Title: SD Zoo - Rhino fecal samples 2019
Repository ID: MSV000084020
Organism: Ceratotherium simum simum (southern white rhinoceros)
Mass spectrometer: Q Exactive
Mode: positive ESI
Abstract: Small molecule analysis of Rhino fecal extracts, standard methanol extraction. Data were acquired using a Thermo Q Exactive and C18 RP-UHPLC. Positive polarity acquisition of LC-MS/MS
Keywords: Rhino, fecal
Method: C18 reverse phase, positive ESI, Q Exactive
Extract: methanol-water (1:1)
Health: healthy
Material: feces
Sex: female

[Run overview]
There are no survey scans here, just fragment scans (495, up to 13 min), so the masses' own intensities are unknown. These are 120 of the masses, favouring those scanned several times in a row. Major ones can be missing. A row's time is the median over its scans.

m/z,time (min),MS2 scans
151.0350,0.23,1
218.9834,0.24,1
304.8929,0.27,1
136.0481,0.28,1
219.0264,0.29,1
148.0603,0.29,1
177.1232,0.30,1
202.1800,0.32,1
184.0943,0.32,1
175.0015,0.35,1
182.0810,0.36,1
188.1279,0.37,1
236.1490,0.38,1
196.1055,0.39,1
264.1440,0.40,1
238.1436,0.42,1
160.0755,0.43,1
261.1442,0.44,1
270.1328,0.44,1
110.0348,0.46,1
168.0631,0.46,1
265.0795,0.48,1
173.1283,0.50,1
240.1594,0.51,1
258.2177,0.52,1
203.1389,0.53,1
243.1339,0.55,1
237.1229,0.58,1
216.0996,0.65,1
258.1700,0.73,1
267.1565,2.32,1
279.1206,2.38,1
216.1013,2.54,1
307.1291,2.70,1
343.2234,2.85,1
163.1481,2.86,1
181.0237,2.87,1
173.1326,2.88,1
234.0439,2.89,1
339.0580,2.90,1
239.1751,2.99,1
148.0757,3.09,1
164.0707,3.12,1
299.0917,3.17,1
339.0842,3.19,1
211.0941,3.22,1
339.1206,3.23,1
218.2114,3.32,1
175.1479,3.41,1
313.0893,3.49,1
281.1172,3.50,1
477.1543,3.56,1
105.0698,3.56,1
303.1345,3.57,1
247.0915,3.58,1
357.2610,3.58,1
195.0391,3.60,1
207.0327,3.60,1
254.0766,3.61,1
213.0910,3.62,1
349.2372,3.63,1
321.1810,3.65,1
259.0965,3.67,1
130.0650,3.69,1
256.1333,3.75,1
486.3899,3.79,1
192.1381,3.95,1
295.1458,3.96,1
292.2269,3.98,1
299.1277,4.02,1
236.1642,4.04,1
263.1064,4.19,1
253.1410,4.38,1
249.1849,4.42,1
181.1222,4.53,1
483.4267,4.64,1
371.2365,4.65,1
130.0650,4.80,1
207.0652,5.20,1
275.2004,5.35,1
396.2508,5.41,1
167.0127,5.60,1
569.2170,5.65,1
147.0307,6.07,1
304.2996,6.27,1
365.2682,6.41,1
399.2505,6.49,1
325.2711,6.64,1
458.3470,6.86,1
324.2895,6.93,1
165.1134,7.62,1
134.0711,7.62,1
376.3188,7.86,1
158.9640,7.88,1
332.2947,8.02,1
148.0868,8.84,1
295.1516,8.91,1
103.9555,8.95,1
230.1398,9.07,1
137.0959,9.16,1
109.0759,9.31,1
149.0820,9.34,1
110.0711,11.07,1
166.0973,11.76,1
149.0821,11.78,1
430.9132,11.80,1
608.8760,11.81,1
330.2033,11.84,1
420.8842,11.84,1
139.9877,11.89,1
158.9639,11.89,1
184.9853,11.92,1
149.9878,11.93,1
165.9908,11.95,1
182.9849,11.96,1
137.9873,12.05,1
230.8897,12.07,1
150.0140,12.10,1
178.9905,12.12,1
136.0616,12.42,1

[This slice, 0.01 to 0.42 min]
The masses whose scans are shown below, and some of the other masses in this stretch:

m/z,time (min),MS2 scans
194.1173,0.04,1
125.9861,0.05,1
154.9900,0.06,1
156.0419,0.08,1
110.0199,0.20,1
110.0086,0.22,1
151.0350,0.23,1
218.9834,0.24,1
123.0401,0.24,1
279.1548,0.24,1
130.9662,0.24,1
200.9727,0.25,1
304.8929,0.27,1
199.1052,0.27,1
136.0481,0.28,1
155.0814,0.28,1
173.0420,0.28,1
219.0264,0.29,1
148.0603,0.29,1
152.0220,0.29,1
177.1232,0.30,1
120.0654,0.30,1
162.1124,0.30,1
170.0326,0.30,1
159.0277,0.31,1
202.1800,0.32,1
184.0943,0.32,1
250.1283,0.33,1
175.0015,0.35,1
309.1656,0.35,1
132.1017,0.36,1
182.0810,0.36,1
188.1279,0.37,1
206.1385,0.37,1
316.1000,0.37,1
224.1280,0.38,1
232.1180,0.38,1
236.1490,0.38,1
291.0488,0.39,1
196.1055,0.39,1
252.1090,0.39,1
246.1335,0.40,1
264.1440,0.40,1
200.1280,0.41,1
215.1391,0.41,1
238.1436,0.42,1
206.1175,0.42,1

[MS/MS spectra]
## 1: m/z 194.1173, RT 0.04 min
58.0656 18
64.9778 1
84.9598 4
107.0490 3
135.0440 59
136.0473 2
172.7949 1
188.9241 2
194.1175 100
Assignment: [M]+ of C11H16NO2; best candidate, uncertain: (4-carboxyphenyl)methyl-trimethylazanium, C[N+](C)(C)Cc1ccc(C(=O)O)cc1. (p = 0.57).
Fragment ions: 58.0656 C3H8N+; 107.0490 C7H7O+; 135.0440 C8H7O2+; 194.1175 C11H16NO2+ precursor
Structure candidates for C11H16NO2 [M]+, most likely first: 0.57 (4-carboxyphenyl)methyl-trimethylazanium, C[N+](C)(C)Cc1ccc(C(=O)O)cc1; 0.06 (3-carboxyphenyl)methyl-trimethylazanium, C[N+](C)(C)Cc1cccc(C(=O)O)c1; 0.37 none of these

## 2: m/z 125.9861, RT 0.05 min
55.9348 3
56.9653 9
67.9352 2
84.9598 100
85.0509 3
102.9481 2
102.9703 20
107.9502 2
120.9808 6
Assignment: Reads as calcium adduct ion (CaC3H4NO2+). (p = 0.65)

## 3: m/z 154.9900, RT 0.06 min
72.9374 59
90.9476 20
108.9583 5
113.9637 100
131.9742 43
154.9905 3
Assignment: Likely inorganic or metal-containing ion. (p = 0.80)

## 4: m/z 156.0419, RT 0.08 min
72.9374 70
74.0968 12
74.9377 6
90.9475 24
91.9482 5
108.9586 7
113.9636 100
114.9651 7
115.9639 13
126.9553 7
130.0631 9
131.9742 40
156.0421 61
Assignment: Likely inorganic or metal-containing ion. A better scan would help confirm this. (p = 0.78)

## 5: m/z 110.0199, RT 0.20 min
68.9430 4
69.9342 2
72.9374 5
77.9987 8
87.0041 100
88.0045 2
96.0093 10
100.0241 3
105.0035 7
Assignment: Likely inorganic or metal-containing ion. (p = 0.92)

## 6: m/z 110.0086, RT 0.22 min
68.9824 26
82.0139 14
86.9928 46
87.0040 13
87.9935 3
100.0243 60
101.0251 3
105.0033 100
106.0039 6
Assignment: Reads as magnesium adduct ion (MgC3H4NO2+). (p = 0.96)

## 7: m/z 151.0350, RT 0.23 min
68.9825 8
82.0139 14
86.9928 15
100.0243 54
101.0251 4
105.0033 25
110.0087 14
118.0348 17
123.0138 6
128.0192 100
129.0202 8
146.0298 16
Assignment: Reads as magnesium adduct ion (MgC5H7N2O2+). (p = 0.79)

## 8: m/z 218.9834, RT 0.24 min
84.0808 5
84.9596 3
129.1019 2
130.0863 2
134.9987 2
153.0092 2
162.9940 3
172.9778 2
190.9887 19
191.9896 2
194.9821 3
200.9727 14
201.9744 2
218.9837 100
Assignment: Best ion formula, uncertain: C7H4N2NaO3S+. This spectrum alone may not be enough to confirm it. (p = 0.69).
Fragment ions: 134.9987 C4H4N2NaS+; 162.9940 C5H4N2NaOS+; 190.9887 C6H4N2NaO2S+; 218.9837 C7H4N2NaO3S+ precursor

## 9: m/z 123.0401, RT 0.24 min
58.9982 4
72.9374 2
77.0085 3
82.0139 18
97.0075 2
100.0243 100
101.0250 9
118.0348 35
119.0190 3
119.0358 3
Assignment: Reads as magnesium adduct ion (MgC4H7N2O+). (p = 0.89)

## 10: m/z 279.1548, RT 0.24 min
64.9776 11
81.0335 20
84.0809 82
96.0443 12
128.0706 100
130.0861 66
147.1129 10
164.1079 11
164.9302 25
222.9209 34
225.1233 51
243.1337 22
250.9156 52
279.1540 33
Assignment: Likely formula C11H22N2O6 ([M+H]+, ion C11H23N2O6+). (p = 0.95).
Fragment ions: 81.0335 C5H5O+; 84.0809 C5H10N+; 96.0443 C5H6NO+; 128.0706 C6H10NO2+; 130.0861 C6H12NO2+; 147.1129 C6H15N2O2+; 164.1079 C10H14NO+; 225.1233 C11H17N2O3+; 243.1337 C11H19N2O4+; 279.1540 C11H23N2O6+ precursor
Structure candidates for C11H22N2O6 [M+H]+, most likely first: 0.40 NC(CCCCNCC(=O)C(O)C(O)CO)C(=O)O; 0.23 NC(CCCCNCC1(O)OCC(O)C1O)C(=O)O; 0.37 none of these

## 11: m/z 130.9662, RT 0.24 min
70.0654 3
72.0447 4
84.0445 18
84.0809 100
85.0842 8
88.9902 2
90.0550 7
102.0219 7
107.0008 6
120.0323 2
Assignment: Reads as iron adduct ion (FeC2H5NO2+). A better scan would help confirm this. (p = 0.95)

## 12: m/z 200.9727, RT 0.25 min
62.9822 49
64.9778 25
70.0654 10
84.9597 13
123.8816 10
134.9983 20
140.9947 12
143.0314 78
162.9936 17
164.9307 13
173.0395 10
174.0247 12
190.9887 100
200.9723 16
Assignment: Reads as calcium adduct ion (CaC8H3NO3+). A better scan would help confirm this. (p = 0.91)

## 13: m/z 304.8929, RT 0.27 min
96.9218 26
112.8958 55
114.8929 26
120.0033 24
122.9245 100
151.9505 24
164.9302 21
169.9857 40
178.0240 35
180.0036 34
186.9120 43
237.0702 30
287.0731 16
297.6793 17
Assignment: Likely inorganic or metal-containing ion. (p = 0.65)

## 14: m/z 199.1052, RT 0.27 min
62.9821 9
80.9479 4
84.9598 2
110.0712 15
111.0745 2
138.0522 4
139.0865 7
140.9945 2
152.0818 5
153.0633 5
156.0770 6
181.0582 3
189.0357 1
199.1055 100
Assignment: The ion is C7H16N2NaO3+. Another ion of the same compound would help confirm this.

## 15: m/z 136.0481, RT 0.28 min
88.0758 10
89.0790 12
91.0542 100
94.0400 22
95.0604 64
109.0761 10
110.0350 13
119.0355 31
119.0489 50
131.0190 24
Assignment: The ion is C4H7N3NaO+. Another ion of the same compound would help confirm this.

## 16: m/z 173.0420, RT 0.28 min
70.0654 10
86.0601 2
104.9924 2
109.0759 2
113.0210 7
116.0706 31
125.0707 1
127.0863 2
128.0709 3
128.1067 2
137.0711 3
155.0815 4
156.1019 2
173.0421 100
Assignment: Precursor loses C2H4O2 to 113.0210. No confident formula. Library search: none.

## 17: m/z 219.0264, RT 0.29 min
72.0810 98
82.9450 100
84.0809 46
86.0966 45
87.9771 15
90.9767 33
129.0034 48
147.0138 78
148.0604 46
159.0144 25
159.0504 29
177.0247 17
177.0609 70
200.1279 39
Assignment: No confident formula. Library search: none.

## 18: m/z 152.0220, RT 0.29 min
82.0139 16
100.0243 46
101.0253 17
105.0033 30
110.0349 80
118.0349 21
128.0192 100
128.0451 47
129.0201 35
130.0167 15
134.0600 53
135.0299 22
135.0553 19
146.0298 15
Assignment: Best ion formula, uncertain: C4H7KN3O+. Another ion of the same compound would help confirm this.

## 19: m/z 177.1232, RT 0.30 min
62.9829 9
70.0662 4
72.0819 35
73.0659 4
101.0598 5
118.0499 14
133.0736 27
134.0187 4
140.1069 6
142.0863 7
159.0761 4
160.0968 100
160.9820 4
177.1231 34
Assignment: The ion is C7H17N2O3+. (p = 1.00).
Fragment ions: 101.0598 C5H9O2+; 118.0499 C4H8NO3+; 142.0863 C7H12NO2+; 160.0968 C7H14NO3+; 177.1231 C7H17N2O3+ precursor
Structure candidates, most likely first: 0.26 Betonicine, C[N+]1(C)CC(O)CC1C(=O)[O-] as [M+NH4]+; 0.05 2-(aminomethyl)-1-(2-hydroxyethyl)pyrrolidine-3,4-diol, NCC1C(O)C(O)CN1CCO as [M+H]+; 0.69 none of these

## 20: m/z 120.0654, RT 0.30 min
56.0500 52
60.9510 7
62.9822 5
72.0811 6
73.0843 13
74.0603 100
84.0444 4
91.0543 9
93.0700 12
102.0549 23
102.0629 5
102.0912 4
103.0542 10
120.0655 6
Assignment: Likely formula C4H9NO3 ([M+H]+, ion C4H10NO3+). (p = 0.96). Class: Carboxylic acids and derivatives.
Fragment ions: 56.0500 C3H6N+; 74.0603 C3H8NO+; 102.0549 C4H8NO2+; 120.0655 C4H10NO3+ precursor
Structure candidates for C4H9NO3 [M+H]+, most likely first: 0.15 threonine, CC(O)C(N)C(=O)O; 0.85 none of these

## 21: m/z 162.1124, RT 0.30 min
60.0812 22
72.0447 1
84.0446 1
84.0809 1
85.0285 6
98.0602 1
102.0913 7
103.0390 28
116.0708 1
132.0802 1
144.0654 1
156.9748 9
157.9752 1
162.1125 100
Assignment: The ion is C7H16NO3+. (p = 1.00). Class: Organonitrogen compounds.
Fragment ions: 60.0812 C3H10N+; 84.0446 C4H6NO+; 85.0285 C4H5O2+; 98.0602 C5H8NO+; 102.0913 C5H12NO+; 103.0390 C4H7O3+; 162.1125 C7H16NO3+ precursor

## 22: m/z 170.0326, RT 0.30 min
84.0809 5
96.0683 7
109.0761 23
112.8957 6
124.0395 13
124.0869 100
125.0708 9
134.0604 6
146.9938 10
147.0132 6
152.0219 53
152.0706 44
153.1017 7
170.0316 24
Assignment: Best ion formula, uncertain: C4H9KN3O2+. Another ion of the same compound would help confirm this.

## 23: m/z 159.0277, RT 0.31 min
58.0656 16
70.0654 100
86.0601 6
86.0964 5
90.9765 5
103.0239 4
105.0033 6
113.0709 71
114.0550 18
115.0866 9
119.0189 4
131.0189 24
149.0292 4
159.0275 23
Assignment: The ion is C5H4N4NaO+. Another ion of the same compound would help confirm this. Much of the strong signal is not assigned to this ion.

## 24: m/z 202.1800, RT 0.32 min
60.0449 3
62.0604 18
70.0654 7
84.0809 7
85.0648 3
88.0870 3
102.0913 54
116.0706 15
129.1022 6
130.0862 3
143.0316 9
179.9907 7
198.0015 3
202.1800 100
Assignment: Tentatively 4-Hydroxy-1-(2-hydroxyethyl)-2,2,6,6-tetramethylpiperidine, CC1(C)CC(O)CC(C)(C)N1CCO or a related isomer (C11H23NO2, [M+H]+). (p = 0.67).
Fragment ions: 60.0449 C2H6NO+; 62.0604 C2H8NO+; 70.0654 C4H8N+; 84.0809 C5H10N+; 85.0648 C5H9O+; 102.0913 C5H12NO+; 116.0706 C5H10NO2+; 130.0862 C6H12NO2+; 202.1800 C11H24NO2+ precursor
Structure candidates for C11H23NO2 [M+H]+, most likely first: 0.42 4-Hydroxy-1-(2-hydroxyethyl)-2,2,6,6-tetramethylpiperidine, CC1(C)CC(O)CC(C)(C)N1CCO; 0.07 1-(2-hydroxyethyl)-2,2,5,5-tetramethylpiperidin-4-ol, CC1(C)CN(CCO)C(C)(C)CC1O; 0.03 2,2-diethyl-1-hydroxy-6,6-dimethylpiperidin-4-ol, CCC1(CC)CC(O)CC(C)(C)N1O; 0.03 1-hydroxy-2,2,6-trimethyl-6-propylpiperidin-4-ol, CCCC1(C)CC(O)CC(C)(C)N1O; 0.45 none of these

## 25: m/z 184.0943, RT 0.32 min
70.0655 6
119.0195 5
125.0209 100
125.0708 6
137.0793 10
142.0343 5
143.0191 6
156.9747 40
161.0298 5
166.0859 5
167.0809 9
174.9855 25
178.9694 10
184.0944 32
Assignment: Likely formula C7H15NO3 ([M+Na]+, ion C7H15NNaO3+). (p = 0.81). Class: Organonitrogen compounds. Another ion of the same compound would help confirm this.
Fragment ions: 70.0655 C4H8N+; 125.0209 C4H6NaO3+; 184.0944 C7H15NNaO3+ precursor

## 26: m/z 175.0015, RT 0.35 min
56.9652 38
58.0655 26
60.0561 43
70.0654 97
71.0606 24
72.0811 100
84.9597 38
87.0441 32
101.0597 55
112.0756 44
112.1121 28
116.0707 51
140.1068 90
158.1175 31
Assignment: No confident formula. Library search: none.

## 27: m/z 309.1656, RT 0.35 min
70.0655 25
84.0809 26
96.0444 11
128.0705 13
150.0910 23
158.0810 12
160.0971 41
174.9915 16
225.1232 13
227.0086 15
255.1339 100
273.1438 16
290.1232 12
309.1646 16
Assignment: [M+H]+ of C12H24N2O7; best candidate, uncertain: fructosyl-lysine, NC(CCCCNCC(=O)C(O)C(O)C(O)CO)C(=O)O. (p = 0.56).
Fragment ions: 70.0655 C4H8N+; 84.0809 C5H10N+; 96.0444 C5H6NO+; 128.0705 C6H10NO2+; 150.0910 C9H12NO+; 158.0810 C7H12NO3+; 160.0971 C7H14NO3+; 225.1232 C11H17N2O3+; 255.1339 C12H19N2O4+; 273.1438 C12H21N2O5+; 309.1646 C12H25N2O7+ precursor
Structure candidates for C12H24N2O7 [M+H]+, most likely first: 0.56 fructosyl-lysine, NC(CCCCNCC(=O)C(O)C(O)C(O)CO)C(=O)O; 0.05 e-Fructoselysine, NC(CCCCNCC1(O)OC(CO)C(O)C1O)C(=O)O; 0.04 NCCCCC(NCC1(O)OCC(O)C(O)C1O)C(=O)O; 0.35 none of these

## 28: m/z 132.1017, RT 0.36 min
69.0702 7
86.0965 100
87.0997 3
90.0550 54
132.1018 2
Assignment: The ion is C6H14NO2+. (p = 1.00). Class: Carboxylic acids and derivatives.
Fragment ions: 69.0702 C5H9+; 86.0965 C5H12N+; 90.0550 C3H8NO2+; 132.1018 C6H14NO2+ precursor

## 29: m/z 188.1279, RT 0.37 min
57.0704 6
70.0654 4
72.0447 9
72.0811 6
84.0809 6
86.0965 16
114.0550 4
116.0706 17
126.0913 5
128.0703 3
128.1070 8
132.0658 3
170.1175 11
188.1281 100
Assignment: The ion is C9H18NO3+. (p = 1.00).
Fragment ions: 57.0704 C4H9+; 70.0654 C4H8N+; 72.0447 C3H6NO+; 72.0811 C4H10N+; 84.0809 C5H10N+; 86.0965 C5H12N+; 114.0550 C5H8NO2+; 116.0706 C5H10NO2+; 126.0913 C7H12NO+; 128.0703 C6H10NO2+; 128.1070 C7H14NO+; 132.0658 C5H10NO3+; 170.1175 C9H16NO2+; 188.1281 C9H18NO3+ precursor

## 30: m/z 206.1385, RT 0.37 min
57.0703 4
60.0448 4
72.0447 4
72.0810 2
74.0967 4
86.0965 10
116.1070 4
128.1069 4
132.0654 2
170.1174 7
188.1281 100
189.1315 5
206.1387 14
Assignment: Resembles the [M+H]+ spectrum of a known compound (CCCCNC(C=O)C(O)C(O)C(O)CO, m/z 236.1492); the precursor differs by -CH2O. (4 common, 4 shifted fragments) That gives C9H19NO4 ([M+H]+). The formula is firmer than the structure.
Fragment ions: 57.0703 C4H9+; 72.0447 C3H6NO+; 74.0967 C4H12N+; 86.0965 C5H12N+; 116.1070 C6H14NO+; 128.1069 C7H14NO+; 170.1174 C9H16NO2+; 188.1281 C9H18NO3+; 206.1387 C9H20NO4+ precursor

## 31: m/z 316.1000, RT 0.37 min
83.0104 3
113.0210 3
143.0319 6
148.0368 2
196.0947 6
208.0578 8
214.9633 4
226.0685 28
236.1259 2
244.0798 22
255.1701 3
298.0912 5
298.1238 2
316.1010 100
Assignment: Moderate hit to N-Acetylmuramic Acid, CC(=O)NC1C(O)OC(CO)C(O)C1OC(C)C(=O)O; C11H19NO8 as [M+Na]+. The formula is firmer than the structure.
Fragment ions: 83.0104 C2H4NaO2+; 113.0210 C3H6NaO3+; 143.0319 C4H8NaO4+; 148.0368 C6H7NNaO2+; 208.0578 C8H11NNaO4+; 226.0685 C8H13NNaO5+; 244.0798 C8H15NNaO6+; 316.1010 C11H19NNaO8+ precursor

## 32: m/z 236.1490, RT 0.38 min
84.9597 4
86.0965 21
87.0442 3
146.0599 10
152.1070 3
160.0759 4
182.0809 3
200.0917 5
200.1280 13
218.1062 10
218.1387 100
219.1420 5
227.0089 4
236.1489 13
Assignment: Likely formula C10H21NO5 ([M+H]+, ion C10H22NO5+). (p = 0.98). Class: Organooxygen compounds.
Fragment ions: 86.0965 C5H12N+; 200.1280 C10H18NO3+; 218.1387 C10H20NO4+; 236.1489 C10H22NO5+ precursor

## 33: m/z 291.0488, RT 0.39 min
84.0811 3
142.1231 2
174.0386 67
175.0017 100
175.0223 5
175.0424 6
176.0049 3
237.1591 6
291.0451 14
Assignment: Likely formula C10H12N4O4 ([M+K]+, ion C10H12KN4O4+). Another ion of the same compound would help confirm this. (p = 0.74).
Fragment ions: 174.0386 C4H6N4O4+•

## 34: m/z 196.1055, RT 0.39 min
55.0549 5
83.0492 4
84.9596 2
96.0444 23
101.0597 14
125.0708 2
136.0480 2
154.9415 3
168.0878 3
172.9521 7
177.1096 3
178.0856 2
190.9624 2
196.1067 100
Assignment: Likely formula C7H15N3O2 ([M+Na]+, ion C7H15N3NaO2+). Another ion of the same compound would help confirm this. (p = 0.87).
Fragment ions: 55.0549 C4H7+; 83.0492 C5H7O+; 96.0444 C5H6NO+; 101.0597 C5H9O2+; 125.0708 C6H9N2O+; 136.0480 C4H7N3NaO+; 196.1067 C7H15N3NaO2+ precursor

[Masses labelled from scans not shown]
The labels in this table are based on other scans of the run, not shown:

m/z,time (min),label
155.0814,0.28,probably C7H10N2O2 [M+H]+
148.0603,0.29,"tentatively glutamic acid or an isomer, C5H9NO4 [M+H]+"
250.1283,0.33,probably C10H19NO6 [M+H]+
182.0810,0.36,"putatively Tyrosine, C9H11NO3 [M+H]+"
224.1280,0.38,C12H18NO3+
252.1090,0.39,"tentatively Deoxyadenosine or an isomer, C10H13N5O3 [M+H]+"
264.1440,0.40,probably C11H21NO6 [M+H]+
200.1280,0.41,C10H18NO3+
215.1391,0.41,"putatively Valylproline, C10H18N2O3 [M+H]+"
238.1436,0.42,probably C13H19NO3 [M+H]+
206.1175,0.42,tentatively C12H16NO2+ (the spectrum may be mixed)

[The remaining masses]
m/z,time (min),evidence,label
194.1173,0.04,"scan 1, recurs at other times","tentatively (4-carboxyphenyl)methyl-trimethylazanium, C11H16NO2 [M]+, usually a lab contaminant (perhaps background, or a peak's tail)"
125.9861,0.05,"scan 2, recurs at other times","probably a calcium adduct ion (perhaps background, or a peak's tail)"
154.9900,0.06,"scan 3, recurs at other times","probably an inorganic or metal-containing ion (perhaps background, or a peak's tail)"
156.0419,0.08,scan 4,probably an inorganic or metal-containing ion
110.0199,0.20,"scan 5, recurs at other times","probably an inorganic or metal-containing ion (perhaps background, or a peak's tail)"
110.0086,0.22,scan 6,probably a magnesium adduct ion
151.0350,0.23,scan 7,probably a magnesium adduct ion
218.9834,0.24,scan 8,tentatively C7H4N2NaO3S+
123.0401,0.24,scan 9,probably a magnesium adduct ion
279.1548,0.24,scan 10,probably C11H22N2O6 [M+H]+
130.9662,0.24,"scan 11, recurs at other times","probably an iron adduct ion (perhaps background, or a peak's tail)"
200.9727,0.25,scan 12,probably a calcium adduct ion
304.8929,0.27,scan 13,probably an inorganic or metal-containing ion
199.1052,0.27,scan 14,probably C7H16N2NaO3+
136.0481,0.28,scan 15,probably C4H7N3NaO+
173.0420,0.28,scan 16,unlabelled
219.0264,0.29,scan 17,unlabelled
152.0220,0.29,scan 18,tentatively C4H7KN3O+
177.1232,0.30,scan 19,C7H17N2O3+
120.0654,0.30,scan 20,probably C4H9NO3 [M+H]+
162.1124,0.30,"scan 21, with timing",probably [M+H]+ of the molecule that gives 184.0943 (C7H15NO3)
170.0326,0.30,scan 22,tentatively C4H9KN3O2+
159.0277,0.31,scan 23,probably C5H4N4NaO+ (the spectrum may be mixed)
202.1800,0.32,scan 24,"tentatively 4-Hydroxy-1-(2-hydroxyethyl)-2,2,6,6-tetramethylpiperidine or an isomer, C11H23NO2 [M+H]+, usually a lab contaminant"
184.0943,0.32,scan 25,probably C7H15NO3 [M+Na]+
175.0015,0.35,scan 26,unlabelled
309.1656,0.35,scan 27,"tentatively fructosyl-lysine, C12H24N2O7 [M+H]+"
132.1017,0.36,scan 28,C6H14NO2+
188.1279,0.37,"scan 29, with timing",probably [M+H-H2O]+ of the molecule that gives 206.1385 (C9H19NO4)
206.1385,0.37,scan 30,probably C9H19NO4 [M+H]+
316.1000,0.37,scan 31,"tentatively N-Acetylmuramic Acid or an isomer, C11H19NO8 [M+Na]+"
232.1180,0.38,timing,probably [M+H-H2O]+ of the molecule that gives 250.1283 (C10H19NO6)
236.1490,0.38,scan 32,probably C10H21NO5 [M+H]+
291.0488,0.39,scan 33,probably C10H12N4O4 [M+K]+
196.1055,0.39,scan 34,probably C7H15N3O2 [M+Na]+
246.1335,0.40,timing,probably [M+H-H2O]+ of the molecule that gives 264.1440 (C11H21NO6)

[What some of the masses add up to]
- At 0.32 min, 2 masses probably come from one molecule, C7H15NO3: 184.0943 [M+Na]+ and 162.1124 [M+H]+.
- At 0.33 min, 2 masses probably come from one molecule, C10H19NO6: 250.1283 [M+H]+ and 232.1180 [M+H-H2O]+.
- At 0.37 min, 2 masses probably come from one molecule, C9H19NO4: 206.1385 [M+H]+ and 188.1279 [M+H-H2O]+.
- At 0.40 min, 2 masses probably come from one molecule, C11H21NO6: 264.1440 [M+H]+ and 246.1335 [M+H-H2O]+.